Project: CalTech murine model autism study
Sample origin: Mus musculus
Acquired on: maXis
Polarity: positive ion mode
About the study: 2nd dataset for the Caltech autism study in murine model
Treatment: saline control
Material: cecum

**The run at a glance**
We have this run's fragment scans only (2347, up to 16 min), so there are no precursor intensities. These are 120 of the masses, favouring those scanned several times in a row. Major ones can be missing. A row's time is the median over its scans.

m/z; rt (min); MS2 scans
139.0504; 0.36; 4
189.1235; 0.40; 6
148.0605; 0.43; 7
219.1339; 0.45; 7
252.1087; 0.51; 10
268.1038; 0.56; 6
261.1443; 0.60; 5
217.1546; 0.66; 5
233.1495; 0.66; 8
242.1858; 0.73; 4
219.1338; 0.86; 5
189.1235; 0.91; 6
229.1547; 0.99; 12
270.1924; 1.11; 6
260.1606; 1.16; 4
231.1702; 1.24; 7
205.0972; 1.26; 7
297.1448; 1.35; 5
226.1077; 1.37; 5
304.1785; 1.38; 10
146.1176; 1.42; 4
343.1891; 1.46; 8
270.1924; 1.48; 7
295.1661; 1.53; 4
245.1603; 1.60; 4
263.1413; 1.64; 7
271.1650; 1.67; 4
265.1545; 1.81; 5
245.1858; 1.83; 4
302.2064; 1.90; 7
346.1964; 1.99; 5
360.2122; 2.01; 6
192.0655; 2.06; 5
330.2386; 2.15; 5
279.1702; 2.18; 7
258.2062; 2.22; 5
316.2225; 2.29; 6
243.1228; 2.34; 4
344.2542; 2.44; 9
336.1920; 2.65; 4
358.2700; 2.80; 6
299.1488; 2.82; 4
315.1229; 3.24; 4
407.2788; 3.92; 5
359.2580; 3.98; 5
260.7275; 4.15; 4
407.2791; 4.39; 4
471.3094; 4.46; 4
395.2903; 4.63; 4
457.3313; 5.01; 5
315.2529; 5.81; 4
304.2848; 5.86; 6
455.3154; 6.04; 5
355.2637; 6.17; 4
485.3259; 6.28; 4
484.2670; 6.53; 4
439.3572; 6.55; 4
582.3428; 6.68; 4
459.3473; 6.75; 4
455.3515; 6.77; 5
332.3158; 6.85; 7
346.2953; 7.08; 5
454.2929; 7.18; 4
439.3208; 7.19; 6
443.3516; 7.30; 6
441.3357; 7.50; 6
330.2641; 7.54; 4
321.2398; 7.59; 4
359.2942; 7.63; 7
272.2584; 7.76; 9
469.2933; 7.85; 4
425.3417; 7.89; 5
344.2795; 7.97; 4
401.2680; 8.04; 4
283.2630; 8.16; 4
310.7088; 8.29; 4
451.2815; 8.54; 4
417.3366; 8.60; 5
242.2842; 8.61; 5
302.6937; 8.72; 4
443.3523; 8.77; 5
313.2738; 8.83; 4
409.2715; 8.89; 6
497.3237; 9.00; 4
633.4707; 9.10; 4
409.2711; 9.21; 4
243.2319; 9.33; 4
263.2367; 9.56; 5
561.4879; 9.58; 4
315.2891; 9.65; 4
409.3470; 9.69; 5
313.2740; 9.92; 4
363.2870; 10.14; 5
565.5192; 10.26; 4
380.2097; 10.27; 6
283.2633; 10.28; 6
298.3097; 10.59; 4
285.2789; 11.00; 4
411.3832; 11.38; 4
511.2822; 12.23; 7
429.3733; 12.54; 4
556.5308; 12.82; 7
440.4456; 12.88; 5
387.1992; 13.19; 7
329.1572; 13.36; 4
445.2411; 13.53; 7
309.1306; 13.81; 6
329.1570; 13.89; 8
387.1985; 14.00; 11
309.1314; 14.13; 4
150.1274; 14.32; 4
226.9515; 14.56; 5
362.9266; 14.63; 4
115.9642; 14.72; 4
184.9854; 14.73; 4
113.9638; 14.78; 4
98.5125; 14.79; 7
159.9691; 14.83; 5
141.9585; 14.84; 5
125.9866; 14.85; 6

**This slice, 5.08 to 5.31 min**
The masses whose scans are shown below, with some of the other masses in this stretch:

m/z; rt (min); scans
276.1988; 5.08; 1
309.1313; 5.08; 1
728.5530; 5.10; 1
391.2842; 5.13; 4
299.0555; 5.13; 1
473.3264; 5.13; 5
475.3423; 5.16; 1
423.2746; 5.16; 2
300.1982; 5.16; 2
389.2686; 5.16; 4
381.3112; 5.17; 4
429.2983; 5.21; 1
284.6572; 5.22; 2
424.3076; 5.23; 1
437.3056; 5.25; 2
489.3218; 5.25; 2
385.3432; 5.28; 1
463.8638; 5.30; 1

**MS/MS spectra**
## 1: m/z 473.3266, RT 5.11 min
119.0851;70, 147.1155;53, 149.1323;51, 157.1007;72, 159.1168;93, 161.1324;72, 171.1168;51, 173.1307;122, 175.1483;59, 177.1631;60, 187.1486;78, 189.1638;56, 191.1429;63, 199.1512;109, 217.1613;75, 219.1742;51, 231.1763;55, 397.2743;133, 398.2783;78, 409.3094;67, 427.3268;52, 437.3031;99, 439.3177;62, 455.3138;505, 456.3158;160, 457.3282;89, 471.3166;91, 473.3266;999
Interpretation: Composition C29H45O5+; not identified further.
Peak formulas, by exact mass:
- 473.3266 C29H45O5+ precursor
- 455.3138 C29H43O4+
- 409.3094 C28H41O2+
- 397.2743 C26H37O3+
- 219.1742 C15H23O+
- 191.1429 C13H19O+
- 189.1638 C14H21+
- 187.1486 C14H19+
- 177.1631 C13H21+
- 175.1483 C13H19+
- 171.1168 C13H15+
- 161.1324 C12H17+
- 159.1168 C12H15+
- 157.1007 C12H13+
- 149.1323 C11H17+
- 119.0851 C9H11+

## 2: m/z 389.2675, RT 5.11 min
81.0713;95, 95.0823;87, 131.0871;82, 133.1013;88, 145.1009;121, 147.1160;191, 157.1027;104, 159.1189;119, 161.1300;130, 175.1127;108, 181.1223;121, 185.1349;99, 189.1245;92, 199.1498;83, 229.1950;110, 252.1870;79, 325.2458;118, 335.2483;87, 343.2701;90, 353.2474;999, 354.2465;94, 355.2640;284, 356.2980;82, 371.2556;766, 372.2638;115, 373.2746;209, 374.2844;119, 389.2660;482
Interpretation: Best ion formula, uncertain: C24H37O4+. A better scan would help confirm this.

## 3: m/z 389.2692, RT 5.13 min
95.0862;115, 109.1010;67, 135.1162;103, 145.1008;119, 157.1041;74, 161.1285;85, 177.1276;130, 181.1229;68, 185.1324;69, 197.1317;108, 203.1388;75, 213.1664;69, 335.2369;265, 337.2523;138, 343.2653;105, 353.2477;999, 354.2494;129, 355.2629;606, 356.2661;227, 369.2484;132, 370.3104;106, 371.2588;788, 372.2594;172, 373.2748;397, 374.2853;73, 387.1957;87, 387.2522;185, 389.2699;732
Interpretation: Composition C24H37O4+; not identified further.
Peak formulas, by exact mass:
- 389.2699 C24H37O4+ precursor
- 371.2588 C24H35O3+
- 353.2477 C24H33O2+
- 335.2369 C24H31O+
- 197.1317 C15H17+
- 185.1324 C14H17+
- 181.1229 C11H17O2+
- 177.1276 C12H17O+
- 145.1008 C11H13+
- 135.1162 C10H15+
- 109.1010 C8H13+
- 95.0862 C7H11+

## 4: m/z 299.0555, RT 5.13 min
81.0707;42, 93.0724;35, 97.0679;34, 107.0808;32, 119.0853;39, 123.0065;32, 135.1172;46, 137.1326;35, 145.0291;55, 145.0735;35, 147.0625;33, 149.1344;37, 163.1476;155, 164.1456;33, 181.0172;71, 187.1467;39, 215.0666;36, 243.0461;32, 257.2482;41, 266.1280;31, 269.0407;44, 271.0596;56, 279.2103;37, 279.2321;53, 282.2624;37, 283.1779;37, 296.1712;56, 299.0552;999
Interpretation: Best ion formula, uncertain: C16H11O6+. A better scan would help confirm this.

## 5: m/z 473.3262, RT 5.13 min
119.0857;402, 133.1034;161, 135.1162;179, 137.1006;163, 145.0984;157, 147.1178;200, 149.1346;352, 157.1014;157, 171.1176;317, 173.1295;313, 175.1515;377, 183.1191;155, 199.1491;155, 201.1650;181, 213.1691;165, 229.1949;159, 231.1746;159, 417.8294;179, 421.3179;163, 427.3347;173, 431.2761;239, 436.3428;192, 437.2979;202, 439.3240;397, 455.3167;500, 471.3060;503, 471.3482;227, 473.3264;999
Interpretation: Best ion formula, uncertain: C29H45O5+.

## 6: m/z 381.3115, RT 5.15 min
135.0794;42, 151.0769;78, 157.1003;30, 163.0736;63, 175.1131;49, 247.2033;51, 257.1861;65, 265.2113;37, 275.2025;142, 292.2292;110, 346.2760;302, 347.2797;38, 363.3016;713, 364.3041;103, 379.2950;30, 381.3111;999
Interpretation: Best ion formula, uncertain: C22H41N2O3+. A better scan would help confirm this.

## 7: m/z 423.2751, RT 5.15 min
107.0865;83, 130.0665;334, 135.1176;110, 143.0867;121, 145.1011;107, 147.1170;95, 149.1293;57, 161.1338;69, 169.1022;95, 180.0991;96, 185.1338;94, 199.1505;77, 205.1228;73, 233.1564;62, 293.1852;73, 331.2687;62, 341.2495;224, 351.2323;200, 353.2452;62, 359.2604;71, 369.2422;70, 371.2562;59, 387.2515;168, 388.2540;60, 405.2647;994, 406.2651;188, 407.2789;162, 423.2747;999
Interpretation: Best ion formula, uncertain: C24H39O6+. A better scan would help confirm this.
Peak formulas, by exact mass:
- 423.2747 C24H39O6+ precursor
- 405.2647 C24H37O5+
- 387.2515 C24H35O4+
- 369.2422 C24H33O3+
- 351.2323 C24H31O2+
- 205.1228 C13H17O2+
- 147.1170 C11H15+
- 145.1011 C11H13+
- 135.1176 C10H15+
- 107.0865 C8H11+

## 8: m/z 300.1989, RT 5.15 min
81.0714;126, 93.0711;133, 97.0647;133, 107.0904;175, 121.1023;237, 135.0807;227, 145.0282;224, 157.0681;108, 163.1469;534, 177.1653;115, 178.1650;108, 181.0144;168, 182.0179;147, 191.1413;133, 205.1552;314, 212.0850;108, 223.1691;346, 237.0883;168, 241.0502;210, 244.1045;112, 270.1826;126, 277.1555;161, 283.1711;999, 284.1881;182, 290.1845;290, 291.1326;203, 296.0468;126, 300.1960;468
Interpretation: Best ion formula, uncertain: C16H30NO2S+.

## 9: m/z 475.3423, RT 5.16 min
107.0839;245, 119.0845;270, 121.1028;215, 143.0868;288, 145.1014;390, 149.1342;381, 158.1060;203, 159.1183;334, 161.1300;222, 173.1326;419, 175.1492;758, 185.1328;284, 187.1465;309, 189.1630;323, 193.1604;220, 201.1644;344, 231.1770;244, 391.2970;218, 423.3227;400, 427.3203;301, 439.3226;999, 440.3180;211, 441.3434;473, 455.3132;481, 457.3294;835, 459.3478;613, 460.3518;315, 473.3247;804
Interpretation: Best ion formula, uncertain: C29H47O5+. This ion alone may not settle the call.

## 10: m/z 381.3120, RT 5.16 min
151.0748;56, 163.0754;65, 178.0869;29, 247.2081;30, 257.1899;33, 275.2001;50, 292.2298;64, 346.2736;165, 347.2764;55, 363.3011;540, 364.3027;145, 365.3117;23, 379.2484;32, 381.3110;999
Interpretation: Best ion formula, uncertain: C22H41N2O3+.
Peak formulas, by exact mass:
- 363.3011 C22H39N2O2+
- 346.2736 C22H36NO2+
- 178.0869 C10H12NO2+
- 163.0754 C10H11O2+
- 151.0748 C9H11O2+

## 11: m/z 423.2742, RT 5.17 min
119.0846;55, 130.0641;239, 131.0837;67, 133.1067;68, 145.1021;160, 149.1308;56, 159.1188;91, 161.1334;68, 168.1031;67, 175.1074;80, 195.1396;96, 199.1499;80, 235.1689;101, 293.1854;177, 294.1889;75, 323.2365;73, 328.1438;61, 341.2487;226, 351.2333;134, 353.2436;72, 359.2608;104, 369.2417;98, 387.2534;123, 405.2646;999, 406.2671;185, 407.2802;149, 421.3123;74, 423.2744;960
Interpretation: Best ion formula, uncertain: C24H39O6+. A better scan would help confirm this.
Peak formulas, by exact mass:
- 423.2744 C24H39O6+ precursor
- 405.2646 C24H37O5+
- 387.2534 C24H35O4+
- 369.2417 C24H33O3+
- 341.2487 C23H33O2+
- 323.2365 C23H31O+
- 235.1689 C15H23O2+
- 161.1334 C12H17+
- 145.1021 C11H13+
- 119.0846 C9H11+

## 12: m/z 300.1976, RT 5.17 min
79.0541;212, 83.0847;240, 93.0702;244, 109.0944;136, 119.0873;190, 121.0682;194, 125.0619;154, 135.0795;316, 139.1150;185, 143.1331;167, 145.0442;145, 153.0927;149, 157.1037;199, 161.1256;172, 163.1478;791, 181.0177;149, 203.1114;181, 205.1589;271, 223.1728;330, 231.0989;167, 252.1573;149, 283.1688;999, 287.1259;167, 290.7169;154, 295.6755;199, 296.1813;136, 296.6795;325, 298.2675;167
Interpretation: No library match. Formula: undetermined. By mass alone: 163.1478 C12H19+, 93.0702 C7H9+, 79.0541 C6H7+.

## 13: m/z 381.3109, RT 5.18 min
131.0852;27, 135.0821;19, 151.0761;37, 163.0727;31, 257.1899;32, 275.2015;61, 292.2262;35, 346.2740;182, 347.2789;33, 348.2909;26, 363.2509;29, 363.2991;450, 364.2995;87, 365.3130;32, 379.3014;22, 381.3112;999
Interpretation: Best ion formula, uncertain: C22H41N2O3+.
Peak formulas, by exact mass:
- 381.3112 C22H41N2O3+ precursor
- 363.2991 C22H39N2O2+
- 346.2740 C22H36NO2+
- 292.2262 C18H30NO2+
- 151.0761 C9H11O2+
- 131.0852 C10H11+

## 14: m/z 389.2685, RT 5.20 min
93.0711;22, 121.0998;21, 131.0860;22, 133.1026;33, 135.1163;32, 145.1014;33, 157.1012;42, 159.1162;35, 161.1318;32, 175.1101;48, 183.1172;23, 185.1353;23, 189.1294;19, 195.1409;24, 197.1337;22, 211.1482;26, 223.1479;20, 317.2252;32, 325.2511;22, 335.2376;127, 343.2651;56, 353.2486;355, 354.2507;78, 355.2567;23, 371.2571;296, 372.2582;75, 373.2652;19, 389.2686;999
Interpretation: Composition C24H37O4+; not identified further.
Peak formulas, by exact mass:
- 389.2686 C24H37O4+ precursor
- 371.2571 C24H35O3+
- 353.2486 C24H33O2+
- 335.2376 C24H31O+
- 317.2252 C24H29+
- 211.1482 C16H19+
- 183.1172 C14H15+
- 161.1318 C12H17+
- 159.1162 C12H15+
- 157.1012 C12H13+
- 145.1014 C11H13+
- 135.1163 C10H15+
- 131.0860 C10H11+

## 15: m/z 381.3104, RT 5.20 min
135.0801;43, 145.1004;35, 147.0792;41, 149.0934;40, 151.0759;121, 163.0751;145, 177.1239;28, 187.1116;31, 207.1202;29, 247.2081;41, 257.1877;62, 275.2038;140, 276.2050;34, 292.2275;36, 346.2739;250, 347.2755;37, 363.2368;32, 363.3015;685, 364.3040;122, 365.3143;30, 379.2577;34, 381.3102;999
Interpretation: Best ion formula, uncertain: C22H41N2O3+.
Peak formulas, by exact mass:
- 381.3102 C22H41N2O3+ precursor
- 363.3015 C22H39N2O2+
- 346.2739 C22H36NO2+
- 292.2275 C18H30NO2+
- 187.1116 C13H15O+
- 177.1239 C7H17N2O3+
- 163.0751 C10H11O2+
- 151.0759 C9H11O2+
- 145.1004 C11H13+
- 135.0801 C9H11O+

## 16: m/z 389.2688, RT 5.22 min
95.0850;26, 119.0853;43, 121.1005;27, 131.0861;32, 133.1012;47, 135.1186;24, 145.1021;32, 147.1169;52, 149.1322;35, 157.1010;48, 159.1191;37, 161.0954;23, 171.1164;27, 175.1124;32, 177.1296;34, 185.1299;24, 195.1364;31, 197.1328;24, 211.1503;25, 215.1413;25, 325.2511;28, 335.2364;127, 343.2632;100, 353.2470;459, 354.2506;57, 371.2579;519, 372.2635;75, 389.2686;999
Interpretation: Composition C24H37O4+; not identified further. Class: Steroids and steroid derivatives.
Peak formulas, by exact mass:
- 389.2686 C24H37O4+ precursor
- 371.2579 C24H35O3+
- 353.2470 C24H33O2+
- 343.2632 C23H35O2+
- 335.2364 C24H31O+
- 197.1328 C15H17+
- 175.1124 C12H15O+
- 171.1164 C13H15+
- 161.0954 C11H13O+
- 157.1010 C12H13+
- 149.1322 C11H17+
- 147.1169 C11H15+
- 145.1021 C11H13+
- 133.1012 C10H13+
- 131.0861 C10H11+
- 121.1005 C9H13+
- 119.0853 C9H11+
- 95.0850 C7H11+

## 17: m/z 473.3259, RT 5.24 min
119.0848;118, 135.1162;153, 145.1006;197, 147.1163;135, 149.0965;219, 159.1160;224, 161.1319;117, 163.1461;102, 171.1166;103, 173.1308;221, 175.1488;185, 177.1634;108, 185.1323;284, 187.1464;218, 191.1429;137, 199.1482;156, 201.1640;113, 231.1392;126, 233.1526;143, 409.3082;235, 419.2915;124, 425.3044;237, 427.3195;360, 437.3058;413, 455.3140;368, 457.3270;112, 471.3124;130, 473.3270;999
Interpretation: Likely formula C29H44O5 ([M+H]+, ion C29H45O5+).
Peak formulas, by exact mass:
- 473.3270 C29H45O5+ precursor
- 455.3140 C29H43O4+
- 437.3058 C29H41O3+
- 427.3195 C28H43O3+
- 425.3044 C28H41O3+
- 233.1526 C15H21O2+
- 201.1640 C15H21+
- 199.1482 C15H19+
- 191.1429 C13H19O+
- 185.1323 C14H17+
- 177.1634 C13H21+
- 175.1488 C13H19+
- 171.1166 C13H15+
- 161.1319 C12H17+
- 159.1160 C12H15+
- 149.0965 C10H13O+
- 147.1163 C11H15+
- 145.1006 C11H13+
- 135.1162 C10H15+
- 119.0848 C9H11+

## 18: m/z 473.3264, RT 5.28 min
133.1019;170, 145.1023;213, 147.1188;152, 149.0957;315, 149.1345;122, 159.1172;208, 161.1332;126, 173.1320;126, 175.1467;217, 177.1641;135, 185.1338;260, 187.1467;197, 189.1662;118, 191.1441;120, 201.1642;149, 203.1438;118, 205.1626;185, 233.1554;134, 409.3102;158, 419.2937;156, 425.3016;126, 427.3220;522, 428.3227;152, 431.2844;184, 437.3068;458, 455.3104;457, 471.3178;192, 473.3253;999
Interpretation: Composition C29H45O5+; not identified further. A better scan would help confirm this.

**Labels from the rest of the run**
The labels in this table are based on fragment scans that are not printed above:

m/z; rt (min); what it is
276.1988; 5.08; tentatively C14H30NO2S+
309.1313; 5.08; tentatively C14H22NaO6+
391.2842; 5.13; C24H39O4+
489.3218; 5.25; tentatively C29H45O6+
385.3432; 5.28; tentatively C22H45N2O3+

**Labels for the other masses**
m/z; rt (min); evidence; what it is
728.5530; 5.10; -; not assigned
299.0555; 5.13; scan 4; tentatively C16H11O6+
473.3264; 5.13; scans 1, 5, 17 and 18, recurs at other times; probably C29H44O5 [M+H]+ (perhaps background, or a peak's tail)
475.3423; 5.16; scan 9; tentatively C29H47O5+
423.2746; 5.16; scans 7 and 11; tentatively C24H39O6+
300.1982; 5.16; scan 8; tentatively C16H30NO2S+
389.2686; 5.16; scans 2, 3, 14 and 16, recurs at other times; tentatively C24H37O4+ (perhaps background, or a peak's tail)
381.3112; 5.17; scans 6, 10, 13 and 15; tentatively C22H41N2O3+
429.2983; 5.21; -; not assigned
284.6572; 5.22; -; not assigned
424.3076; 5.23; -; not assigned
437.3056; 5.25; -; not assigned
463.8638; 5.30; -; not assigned